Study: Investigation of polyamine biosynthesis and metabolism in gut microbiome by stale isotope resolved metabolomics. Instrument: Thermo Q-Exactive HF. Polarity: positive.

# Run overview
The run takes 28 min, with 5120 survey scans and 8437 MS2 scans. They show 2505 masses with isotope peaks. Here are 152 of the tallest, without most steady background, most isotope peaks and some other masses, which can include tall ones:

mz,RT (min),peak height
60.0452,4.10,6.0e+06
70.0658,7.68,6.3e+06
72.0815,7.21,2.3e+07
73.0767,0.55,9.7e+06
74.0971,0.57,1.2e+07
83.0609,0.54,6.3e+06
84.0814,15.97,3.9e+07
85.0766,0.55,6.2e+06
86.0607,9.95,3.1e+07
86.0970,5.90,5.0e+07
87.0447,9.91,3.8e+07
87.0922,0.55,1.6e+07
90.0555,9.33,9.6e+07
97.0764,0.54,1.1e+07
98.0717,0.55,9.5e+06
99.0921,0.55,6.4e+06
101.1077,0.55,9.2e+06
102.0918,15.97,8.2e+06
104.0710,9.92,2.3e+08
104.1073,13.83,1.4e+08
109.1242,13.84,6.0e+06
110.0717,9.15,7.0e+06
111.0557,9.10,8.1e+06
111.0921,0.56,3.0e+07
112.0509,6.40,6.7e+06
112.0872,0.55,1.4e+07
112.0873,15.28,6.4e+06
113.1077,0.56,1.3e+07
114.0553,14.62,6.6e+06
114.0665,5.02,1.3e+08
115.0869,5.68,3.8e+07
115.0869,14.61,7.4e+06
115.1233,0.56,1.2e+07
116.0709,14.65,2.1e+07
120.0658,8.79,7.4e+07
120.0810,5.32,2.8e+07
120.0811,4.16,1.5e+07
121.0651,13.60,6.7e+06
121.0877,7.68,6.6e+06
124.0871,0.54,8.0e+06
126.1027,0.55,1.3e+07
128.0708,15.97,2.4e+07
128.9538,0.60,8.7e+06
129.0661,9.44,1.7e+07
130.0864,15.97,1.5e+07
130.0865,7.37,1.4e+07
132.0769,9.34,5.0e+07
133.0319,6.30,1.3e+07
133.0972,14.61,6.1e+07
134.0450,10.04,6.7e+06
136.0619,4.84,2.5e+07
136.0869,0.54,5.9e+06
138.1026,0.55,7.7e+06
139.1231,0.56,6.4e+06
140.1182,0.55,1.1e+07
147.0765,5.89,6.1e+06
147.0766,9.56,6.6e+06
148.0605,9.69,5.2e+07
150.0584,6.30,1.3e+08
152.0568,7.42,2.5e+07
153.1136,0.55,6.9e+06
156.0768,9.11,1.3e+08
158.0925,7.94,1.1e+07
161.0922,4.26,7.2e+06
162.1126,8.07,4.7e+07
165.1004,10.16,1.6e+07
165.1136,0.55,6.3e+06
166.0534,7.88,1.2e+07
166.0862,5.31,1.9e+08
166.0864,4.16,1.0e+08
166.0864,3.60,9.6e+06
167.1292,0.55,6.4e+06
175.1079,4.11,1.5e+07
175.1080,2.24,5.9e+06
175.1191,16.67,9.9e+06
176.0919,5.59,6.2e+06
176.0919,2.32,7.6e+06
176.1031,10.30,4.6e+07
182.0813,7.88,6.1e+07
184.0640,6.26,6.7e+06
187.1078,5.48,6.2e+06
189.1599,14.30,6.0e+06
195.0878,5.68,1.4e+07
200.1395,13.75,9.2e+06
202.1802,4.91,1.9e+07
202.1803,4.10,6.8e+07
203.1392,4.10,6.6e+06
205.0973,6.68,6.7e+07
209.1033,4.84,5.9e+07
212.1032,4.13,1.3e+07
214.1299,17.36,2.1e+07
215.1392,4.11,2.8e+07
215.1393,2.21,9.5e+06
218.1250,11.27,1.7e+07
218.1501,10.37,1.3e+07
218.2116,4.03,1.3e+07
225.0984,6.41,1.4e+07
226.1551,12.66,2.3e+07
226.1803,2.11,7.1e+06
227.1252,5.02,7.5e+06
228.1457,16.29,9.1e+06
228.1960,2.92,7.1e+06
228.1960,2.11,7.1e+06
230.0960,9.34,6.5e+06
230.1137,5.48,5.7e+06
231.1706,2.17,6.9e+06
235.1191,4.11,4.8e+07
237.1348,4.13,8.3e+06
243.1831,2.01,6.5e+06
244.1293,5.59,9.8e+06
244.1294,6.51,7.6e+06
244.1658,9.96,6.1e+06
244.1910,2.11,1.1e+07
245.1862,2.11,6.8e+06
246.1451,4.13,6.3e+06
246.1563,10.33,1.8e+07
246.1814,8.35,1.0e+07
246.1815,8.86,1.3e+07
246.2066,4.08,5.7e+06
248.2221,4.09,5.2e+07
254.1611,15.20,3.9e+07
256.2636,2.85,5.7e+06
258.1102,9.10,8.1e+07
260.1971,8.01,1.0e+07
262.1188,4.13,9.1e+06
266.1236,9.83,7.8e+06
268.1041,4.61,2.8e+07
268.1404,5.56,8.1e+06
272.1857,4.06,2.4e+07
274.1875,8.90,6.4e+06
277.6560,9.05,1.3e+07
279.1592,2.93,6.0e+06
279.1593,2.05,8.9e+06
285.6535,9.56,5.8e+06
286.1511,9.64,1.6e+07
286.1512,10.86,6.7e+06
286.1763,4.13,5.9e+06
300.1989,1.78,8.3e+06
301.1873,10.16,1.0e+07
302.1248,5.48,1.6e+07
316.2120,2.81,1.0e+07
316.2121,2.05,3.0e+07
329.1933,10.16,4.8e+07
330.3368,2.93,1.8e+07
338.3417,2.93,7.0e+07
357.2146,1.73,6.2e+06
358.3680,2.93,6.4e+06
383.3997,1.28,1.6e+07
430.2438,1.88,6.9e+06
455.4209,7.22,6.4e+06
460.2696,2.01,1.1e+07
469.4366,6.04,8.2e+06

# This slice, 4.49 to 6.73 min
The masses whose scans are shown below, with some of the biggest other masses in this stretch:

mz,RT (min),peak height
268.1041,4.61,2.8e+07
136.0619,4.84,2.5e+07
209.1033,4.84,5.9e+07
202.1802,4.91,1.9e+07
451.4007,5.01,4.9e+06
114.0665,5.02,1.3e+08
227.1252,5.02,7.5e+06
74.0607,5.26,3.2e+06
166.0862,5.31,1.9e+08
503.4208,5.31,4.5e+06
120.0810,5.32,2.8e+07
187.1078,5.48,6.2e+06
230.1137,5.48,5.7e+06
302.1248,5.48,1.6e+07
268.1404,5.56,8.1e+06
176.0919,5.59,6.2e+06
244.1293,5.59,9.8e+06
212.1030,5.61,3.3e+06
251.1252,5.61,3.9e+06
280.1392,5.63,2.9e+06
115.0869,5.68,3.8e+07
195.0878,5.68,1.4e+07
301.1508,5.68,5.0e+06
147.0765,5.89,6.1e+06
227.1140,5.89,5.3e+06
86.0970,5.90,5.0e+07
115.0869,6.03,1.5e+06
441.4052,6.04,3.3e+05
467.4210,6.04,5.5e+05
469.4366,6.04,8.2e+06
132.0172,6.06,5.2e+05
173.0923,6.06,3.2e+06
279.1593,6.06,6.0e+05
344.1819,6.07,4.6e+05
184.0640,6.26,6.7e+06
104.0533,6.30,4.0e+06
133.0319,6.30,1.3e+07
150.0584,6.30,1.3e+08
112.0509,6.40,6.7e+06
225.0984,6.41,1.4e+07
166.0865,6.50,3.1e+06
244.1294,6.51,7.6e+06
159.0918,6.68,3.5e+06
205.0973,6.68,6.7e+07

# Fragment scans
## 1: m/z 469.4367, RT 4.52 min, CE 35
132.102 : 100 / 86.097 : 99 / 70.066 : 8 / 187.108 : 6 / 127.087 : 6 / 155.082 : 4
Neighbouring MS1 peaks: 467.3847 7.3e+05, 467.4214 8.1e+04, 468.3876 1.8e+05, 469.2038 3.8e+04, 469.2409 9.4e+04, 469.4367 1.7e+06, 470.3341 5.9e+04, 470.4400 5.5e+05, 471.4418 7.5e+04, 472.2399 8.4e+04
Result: Tentative composition C28H57N2O3+. Estimated probability 0.87.
Peak assignments:
- 70.066: C4H8N+
- 86.097: C5H12N+
- 127.087: C6H11N2O+
- 132.102: C6H14NO2+
- 155.082: C7H11N2O2+
- 187.108: C8H15N2O3+

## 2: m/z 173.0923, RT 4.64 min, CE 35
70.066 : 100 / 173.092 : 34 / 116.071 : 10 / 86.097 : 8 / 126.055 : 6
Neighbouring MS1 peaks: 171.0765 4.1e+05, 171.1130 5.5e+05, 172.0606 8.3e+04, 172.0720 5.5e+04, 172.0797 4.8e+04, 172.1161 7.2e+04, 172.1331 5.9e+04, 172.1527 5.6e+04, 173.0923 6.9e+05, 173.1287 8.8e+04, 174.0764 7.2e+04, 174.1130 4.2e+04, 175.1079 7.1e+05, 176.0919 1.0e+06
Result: [M+H]+ of C7H12N2O3: Glycyl-L-proline, NCC(=O)N1CCCC1C(=O)O, or an isomer much like it. Estimated probability 0.90. Likely class: Carboxylic acids and derivatives.
Peak assignments:
- 70.066: C4H8N+
- 86.097: C5H12N+
- 116.071: C5H10NO2+
- 126.055: C6H8NO2+
- 173.092: C7H13N2O3+ precursor

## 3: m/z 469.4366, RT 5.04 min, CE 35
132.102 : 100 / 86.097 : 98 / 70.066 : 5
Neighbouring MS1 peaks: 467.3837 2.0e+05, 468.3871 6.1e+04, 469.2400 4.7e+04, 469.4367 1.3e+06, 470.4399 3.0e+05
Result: Tentative composition C28H57N2O3+. Estimated probability 0.87.
Peak assignments:
- 70.066: C4H8N+
- 86.097: C5H12N+
- 132.102: C6H14NO2+

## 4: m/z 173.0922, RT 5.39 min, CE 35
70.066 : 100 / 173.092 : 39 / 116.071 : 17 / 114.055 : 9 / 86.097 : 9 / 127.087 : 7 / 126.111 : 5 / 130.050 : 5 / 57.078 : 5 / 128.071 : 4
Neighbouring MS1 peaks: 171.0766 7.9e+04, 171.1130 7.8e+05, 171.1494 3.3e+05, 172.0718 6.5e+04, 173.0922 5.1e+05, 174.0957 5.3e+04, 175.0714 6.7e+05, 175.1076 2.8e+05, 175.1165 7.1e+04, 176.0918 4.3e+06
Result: Likely Glycyl-L-proline, NCC(=O)N1CCCC1C(=O)O or a close isomer (C7H12N2O3, [M+H]+). Estimated probability 0.90.
Peak assignments:
- 70.066: C4H8N+
- 86.097: C5H12N+
- 114.055: C5H8NO2+
- 116.071: C5H10NO2+
- 127.087: C6H11N2O+
- 128.071: C6H10NO2+
- 130.050: C5H8NO3+
- 173.092: C7H13N2O3+ precursor

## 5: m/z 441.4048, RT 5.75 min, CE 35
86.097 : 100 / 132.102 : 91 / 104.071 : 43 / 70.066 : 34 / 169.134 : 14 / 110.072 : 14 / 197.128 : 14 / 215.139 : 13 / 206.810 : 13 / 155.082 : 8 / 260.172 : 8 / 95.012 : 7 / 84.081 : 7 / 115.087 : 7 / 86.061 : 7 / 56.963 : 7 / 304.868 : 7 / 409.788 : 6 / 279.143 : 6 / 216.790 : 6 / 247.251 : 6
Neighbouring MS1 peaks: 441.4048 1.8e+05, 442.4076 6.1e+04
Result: C26H53N2O3+; most likely C26H49NO3 as [M+NH4]+. No structure assigned. Estimated probability 0.79.
Peak assignments:
- 70.066: C4H8N+
- 84.081: C5H10N+
- 86.061: C4H8NO+
- 86.097: C5H12N+
- 104.071: C4H10NO2+
- 115.087: C5H11N2O+
- 132.102: C6H14NO2+
- 155.082: C7H11N2O2+
- 169.134: C9H17N2O+
- 197.128: C10H17N2O2+
- 215.139: C10H19N2O3+

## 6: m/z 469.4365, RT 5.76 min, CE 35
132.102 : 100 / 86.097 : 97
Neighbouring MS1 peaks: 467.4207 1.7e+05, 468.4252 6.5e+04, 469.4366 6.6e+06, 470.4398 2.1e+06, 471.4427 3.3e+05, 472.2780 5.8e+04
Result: Tentative composition C28H57N2O3+. Estimated probability 0.87.
Peak assignments:
- 86.097: C5H12N+
- 132.102: C6H14NO2+

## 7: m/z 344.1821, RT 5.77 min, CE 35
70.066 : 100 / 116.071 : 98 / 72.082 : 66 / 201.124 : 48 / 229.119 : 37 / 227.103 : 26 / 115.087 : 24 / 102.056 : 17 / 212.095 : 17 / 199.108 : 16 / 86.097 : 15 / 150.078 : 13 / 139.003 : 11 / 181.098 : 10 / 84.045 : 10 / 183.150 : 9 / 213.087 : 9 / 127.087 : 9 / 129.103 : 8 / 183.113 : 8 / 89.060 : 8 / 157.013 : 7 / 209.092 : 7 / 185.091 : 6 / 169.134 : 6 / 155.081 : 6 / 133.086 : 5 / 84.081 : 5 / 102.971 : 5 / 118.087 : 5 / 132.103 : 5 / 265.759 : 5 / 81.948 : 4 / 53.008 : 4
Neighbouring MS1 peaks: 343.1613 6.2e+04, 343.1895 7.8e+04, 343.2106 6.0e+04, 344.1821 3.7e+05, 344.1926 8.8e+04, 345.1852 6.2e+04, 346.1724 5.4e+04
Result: C15H26N3O6+; most likely C15H25N3O6 as [M+H]+. No structure assigned. Estimated probability 0.87.
Peak assignments:
- 70.066: C4H8N+
- 72.082: C4H10N+
- 84.045: C4H6NO+
- 84.081: C5H10N+
- 86.097: C5H12N+
- 89.060: C4H9O2+
- 102.056: C4H8NO2+
- 115.087: C5H11N2O+
- 116.071: C5H10NO2+
- 118.087: C5H12NO2+
- 127.087: C6H11N2O+
- 129.103: C6H13N2O+
- 132.103: C6H14NO2+
- 133.086: C6H13O3+
- 150.078: C5H12NO4+
- 155.081: C7H11N2O2+
- 157.013: C6H5O5+
- 169.134: C9H17N2O+
- 181.098: C9H13N2O2+
- 183.113: C9H15N2O2+
- 183.150: C10H19N2O+
- 199.108: C9H15N2O3+
- 201.124: C9H17N2O3+
- 209.092: C10H13N2O3+
- 212.095: C13H12N2O+•
- 227.103: C10H15N2O4+
- 229.119: C10H17N2O4+

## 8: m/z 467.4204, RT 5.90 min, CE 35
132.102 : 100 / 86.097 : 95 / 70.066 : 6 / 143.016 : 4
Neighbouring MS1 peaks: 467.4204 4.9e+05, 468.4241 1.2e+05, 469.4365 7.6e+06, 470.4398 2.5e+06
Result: Formula candidates: C28H55N2O3+ 0.63. The first would be C28H54N2O3 as [M+H]+. Under C28H55N2O3+: assigned ions: 132.102 C6H14NO2+, 86.097 C5H12N+, 70.066 C4H8N+. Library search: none.

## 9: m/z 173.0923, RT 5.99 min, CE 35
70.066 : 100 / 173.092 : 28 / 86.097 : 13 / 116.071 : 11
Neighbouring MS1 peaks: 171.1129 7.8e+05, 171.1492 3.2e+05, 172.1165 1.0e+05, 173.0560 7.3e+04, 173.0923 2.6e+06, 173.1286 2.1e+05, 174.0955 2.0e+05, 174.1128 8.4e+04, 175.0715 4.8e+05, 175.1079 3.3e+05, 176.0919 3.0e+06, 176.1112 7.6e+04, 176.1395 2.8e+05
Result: [M+H]+ of C7H12N2O3: Glycyl-L-proline, NCC(=O)N1CCCC1C(=O)O, or an isomer much like it. Estimated probability 0.93. Likely class: Carboxylic acids and derivatives.
Peak assignments:
- 70.066: C4H8N+
- 86.097: C5H12N+
- 116.071: C5H10NO2+
- 173.092: C7H13N2O3+ precursor

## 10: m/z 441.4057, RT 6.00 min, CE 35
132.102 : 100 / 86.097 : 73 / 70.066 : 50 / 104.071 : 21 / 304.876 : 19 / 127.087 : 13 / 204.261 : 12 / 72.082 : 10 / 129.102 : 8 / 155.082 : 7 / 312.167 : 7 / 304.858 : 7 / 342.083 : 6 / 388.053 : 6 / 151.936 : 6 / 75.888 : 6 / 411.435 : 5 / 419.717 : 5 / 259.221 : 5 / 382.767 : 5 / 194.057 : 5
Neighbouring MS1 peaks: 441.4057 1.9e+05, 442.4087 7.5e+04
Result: C26H53N2O3+; most likely C26H49NO3 as [M+NH4]+. No structure assigned. Estimated probability 0.80.
Peak assignments:
- 70.066: C4H8N+
- 72.082: C4H10N+
- 86.097: C5H12N+
- 104.071: C4H10NO2+
- 127.087: C6H11N2O+
- 129.102: C6H13N2O+
- 132.102: C6H14NO2+
- 155.082: C7H11N2O2+

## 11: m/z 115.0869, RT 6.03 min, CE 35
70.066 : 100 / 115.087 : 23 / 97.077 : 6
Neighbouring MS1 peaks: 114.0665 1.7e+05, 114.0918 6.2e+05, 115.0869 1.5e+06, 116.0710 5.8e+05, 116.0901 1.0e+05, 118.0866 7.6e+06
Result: C5H11N2O+; most likely C5H10N2O as [M+H]+. No structure assigned. Estimated probability 0.90. Likely class: Carboxylic acids and derivatives.
Peak assignments:
- 70.066: C4H8N+
- 97.077: C5H9N2+
- 115.087: C5H11N2O+ precursor
Chance of each structure:
- 3-aminopiperidin-2-one, NC1CCCNC1=O as [M+H]+ (0.21)
- prolinamide, NC(=O)C1CCCN1 as [M+H]+ (0.06)
- Ornithine, NCCCC(N)C(=O)O as [M+H-H2O]+ (0.05)
- something else (0.68)

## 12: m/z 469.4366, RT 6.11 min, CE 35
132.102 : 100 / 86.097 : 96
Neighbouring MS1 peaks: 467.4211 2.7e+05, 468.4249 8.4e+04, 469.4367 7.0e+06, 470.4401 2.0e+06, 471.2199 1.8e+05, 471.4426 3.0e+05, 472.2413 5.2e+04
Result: Tentative composition C28H57N2O3+. Estimated probability 0.87. Likely class: Carboxylic acids and derivatives.
Peak assignments:
- 86.097: C5H12N+
- 132.102: C6H14NO2+

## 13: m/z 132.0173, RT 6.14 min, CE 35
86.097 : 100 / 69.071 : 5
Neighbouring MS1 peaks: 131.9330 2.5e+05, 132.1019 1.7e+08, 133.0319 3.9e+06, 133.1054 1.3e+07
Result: Formula: undetermined. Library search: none. The spectrum may be mixed.

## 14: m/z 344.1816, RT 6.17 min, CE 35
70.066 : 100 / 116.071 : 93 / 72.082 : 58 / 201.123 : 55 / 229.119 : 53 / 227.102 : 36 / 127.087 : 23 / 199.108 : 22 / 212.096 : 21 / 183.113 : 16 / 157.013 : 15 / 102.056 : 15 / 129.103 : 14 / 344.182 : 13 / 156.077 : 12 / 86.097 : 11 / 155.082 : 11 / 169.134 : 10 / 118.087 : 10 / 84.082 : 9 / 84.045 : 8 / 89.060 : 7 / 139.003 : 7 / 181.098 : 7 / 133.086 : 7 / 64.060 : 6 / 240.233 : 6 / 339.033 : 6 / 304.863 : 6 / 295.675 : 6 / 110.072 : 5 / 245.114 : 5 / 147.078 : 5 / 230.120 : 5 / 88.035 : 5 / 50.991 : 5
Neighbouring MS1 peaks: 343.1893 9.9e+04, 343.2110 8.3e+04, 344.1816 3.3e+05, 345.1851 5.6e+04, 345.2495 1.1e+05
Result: C15H26N3O6+; most likely C15H25N3O6 as [M+H]+. No structure assigned. Estimated probability 0.95.
Peak assignments:
- 70.066: C4H8N+
- 72.082: C4H10N+
- 84.045: C4H6NO+
- 84.082: C5H10N+
- 86.097: C5H12N+
- 89.060: C4H9O2+
- 102.056: C4H8NO2+
- 110.072: C5H8N3+
- 116.071: C5H10NO2+
- 118.087: C5H12NO2+
- 127.087: C6H11N2O+
- 129.103: C6H13N2O+
- 133.086: C6H13O3+
- 147.078: C5H11N2O3+
- 155.082: C7H11N2O2+
- 156.077: C6H10N3O2+
- 157.013: C6H5O5+
- 169.134: C9H17N2O+
- 181.098: C9H13N2O2+
- 183.113: C9H15N2O2+
- 199.108: C9H15N2O3+
- 201.123: C9H17N2O3+
- 212.096: C13H12N2O+•
- 229.119: C10H17N2O4+
- 245.114: C10H17N2O5+
- 344.182: C15H26N3O6+ precursor
Chance of each structure for C15H25N3O6 [M+H]+:
- Val-Glu-Pro, CC(C)C(N)C(=O)NC(CCC(=O)O)C(=O)N1CCCC1C(=O)O (0.20)
- Glu-Val-Pro, CC(C)C(NC(=O)C(N)CCC(=O)O)C(=O)N1CCCC1C(=O)O (0.11)
- something else (0.69)

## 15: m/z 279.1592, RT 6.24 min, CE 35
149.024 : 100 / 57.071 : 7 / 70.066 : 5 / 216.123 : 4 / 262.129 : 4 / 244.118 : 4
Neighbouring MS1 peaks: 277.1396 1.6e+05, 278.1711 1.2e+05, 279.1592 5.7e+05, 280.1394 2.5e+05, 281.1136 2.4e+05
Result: C16H23O4+; most likely C16H22O4 as [M+H]+. No structure assigned. Estimated probability 0.88.
Peak assignments:
- 57.071: C4H9+
- 149.024: C8H5O3+
Chance of each structure for C16H22O4 [M+H]+:
- Dibutyl phthalate, CCCCOC(=O)c1ccccc1C(=O)OCCCC (0.43)
- Diisobutyl phthalate, CC(C)COC(=O)c1ccccc1C(=O)OCC(C)C (0.12)
- MEHP, CCCCC(CC)COC(=O)c1ccccc1C(=O)O (0.05)
- Octyl hydrogen phthalate, CCCCCCCCOC(=O)c1ccccc1C(=O)O (0.04)
- something else (0.36)

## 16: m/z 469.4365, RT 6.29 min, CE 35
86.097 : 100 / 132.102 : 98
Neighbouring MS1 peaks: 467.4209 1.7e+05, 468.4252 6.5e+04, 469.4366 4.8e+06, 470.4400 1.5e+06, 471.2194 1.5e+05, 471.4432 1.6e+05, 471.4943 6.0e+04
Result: Tentative composition C28H57N2O3+. Estimated probability 0.87.
Peak assignments:
- 86.097: C5H12N+
- 132.102: C6H14NO2+

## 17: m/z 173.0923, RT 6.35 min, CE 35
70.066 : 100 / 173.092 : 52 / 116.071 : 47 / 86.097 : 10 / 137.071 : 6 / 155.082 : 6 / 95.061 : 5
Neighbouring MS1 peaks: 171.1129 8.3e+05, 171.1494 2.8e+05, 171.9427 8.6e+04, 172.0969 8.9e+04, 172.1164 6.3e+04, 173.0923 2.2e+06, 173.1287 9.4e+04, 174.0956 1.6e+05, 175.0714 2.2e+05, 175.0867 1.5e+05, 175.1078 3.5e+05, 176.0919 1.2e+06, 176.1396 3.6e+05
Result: [M+H]+ of C7H12N2O3: Glycyl-L-proline, NCC(=O)N1CCCC1C(=O)O, or an isomer much like it. Estimated probability 0.93.
Peak assignments:
- 70.066: C4H8N+
- 86.097: C5H12N+
- 95.061: C5H7N2+
- 116.071: C5H10NO2+
- 137.071: C7H9N2O+
- 155.082: C7H11N2O2+
- 173.092: C7H13N2O3+ precursor

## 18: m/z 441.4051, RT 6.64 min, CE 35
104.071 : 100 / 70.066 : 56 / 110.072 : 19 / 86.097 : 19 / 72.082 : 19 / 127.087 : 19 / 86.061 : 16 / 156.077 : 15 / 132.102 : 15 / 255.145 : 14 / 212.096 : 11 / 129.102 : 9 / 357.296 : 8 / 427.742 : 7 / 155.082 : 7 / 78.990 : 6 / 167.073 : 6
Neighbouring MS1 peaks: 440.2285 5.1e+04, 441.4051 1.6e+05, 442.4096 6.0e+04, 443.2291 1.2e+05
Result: Formula candidates: C26H53N2O3+ 0.81. The first would be C26H52N2O3 as [M+H]+. Under C26H53N2O3+: fragment formulas: 155.082 C7H11N2O2+, 132.102 C6H14NO2+, 129.102 C6H13N2O+, 127.087 C6H11N2O+, 104.071 C4H10NO2+, 86.097 C5H12N+, 86.061 C4H8NO+, 72.082 C4H10N+, 70.066 C4H8N+. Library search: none.

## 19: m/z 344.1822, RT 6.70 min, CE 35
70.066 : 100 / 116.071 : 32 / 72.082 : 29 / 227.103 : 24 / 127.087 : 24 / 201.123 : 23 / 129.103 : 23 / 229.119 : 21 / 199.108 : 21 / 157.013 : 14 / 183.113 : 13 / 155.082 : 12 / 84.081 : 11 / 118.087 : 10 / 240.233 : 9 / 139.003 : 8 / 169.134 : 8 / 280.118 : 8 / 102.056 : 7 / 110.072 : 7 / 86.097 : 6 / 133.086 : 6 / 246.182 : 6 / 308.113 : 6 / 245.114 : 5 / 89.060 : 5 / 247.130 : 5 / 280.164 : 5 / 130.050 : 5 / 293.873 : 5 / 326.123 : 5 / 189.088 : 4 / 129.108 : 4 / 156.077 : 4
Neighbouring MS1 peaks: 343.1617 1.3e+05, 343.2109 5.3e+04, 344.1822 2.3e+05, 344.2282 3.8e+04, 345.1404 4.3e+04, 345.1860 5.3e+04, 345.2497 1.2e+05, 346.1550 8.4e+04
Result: C15H26N3O6+; most likely C15H25N3O6 as [M+H]+. No structure assigned. Estimated probability 0.87.
Peak assignments:
- 70.066: C4H8N+
- 72.082: C4H10N+
- 84.081: C5H10N+
- 86.097: C5H12N+
- 89.060: C4H9O2+
- 102.056: C4H8NO2+
- 110.072: C5H8N3+
- 116.071: C5H10NO2+
- 118.087: C5H12NO2+
- 127.087: C6H11N2O+
- 129.103: C6H13N2O+
- 130.050: C5H8NO3+
- 133.086: C6H13O3+
- 155.082: C7H11N2O2+
- 156.077: C6H10N3O2+
- 157.013: C6H5O5+
- 169.134: C9H17N2O+
- 183.113: C9H15N2O2+
- 189.088: C7H13N2O4+
- 199.108: C9H15N2O3+
- 201.123: C9H17N2O3+
- 227.103: C10H15N2O4+
- 229.119: C10H17N2O4+
- 245.114: C10H17N2O5+
- 246.182: C11H24N3O3+
- 247.130: C10H19N2O5+
- 280.118: C14H18NO5+

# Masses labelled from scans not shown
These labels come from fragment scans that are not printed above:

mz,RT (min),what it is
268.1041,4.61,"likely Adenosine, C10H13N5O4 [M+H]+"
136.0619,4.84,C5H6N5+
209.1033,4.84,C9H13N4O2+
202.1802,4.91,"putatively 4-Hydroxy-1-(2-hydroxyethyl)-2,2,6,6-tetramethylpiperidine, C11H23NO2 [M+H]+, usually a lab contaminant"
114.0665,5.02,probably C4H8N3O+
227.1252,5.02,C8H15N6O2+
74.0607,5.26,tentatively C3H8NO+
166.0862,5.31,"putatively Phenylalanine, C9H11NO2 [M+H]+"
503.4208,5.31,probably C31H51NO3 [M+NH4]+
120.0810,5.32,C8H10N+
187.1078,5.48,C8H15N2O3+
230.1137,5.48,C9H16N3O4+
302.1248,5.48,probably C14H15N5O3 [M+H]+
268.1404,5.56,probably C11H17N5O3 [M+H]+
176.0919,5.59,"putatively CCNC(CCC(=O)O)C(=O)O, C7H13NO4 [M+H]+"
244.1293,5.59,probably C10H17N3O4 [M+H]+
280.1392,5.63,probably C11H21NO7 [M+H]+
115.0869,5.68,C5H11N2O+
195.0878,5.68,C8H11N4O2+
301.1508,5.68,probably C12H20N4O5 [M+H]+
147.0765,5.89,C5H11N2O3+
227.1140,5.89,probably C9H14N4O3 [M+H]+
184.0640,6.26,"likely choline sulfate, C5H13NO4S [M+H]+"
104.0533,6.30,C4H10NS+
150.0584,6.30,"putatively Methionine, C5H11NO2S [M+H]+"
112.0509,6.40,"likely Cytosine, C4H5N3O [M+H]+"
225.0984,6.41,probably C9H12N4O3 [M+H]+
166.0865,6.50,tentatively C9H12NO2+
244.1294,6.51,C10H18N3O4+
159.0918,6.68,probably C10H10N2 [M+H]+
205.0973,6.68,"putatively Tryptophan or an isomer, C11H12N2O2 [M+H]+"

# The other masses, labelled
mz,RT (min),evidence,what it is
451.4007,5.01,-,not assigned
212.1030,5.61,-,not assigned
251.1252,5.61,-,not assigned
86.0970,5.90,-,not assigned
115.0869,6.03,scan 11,probably C5H10N2O [M+H]+
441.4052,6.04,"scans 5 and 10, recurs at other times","probably C26H49NO3 [M+NH4]+ (perhaps background, or a peak's tail)"
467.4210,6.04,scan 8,not assigned
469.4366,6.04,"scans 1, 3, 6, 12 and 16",tentatively C28H57N2O3+
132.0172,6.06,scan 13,not assigned
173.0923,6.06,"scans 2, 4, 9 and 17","Glycyl-L-proline or an isomer, C7H12N2O3 [M+H]+"
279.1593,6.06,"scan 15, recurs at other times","probably C16H22O4 [M+H]+ (perhaps background, or a peak's tail)"
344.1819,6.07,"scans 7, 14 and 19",probably C15H25N3O6 [M+H]+
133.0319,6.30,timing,probably [M+H-NH3]+ of the molecule that gives 150.0584 (putatively Methionine)

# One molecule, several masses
- At 6.30 min, 2 masses probably come from one molecule, putatively Methionine (C5H11NO2S): 150.0584 [M+H]+ and 133.0319 [M+H-NH3]+.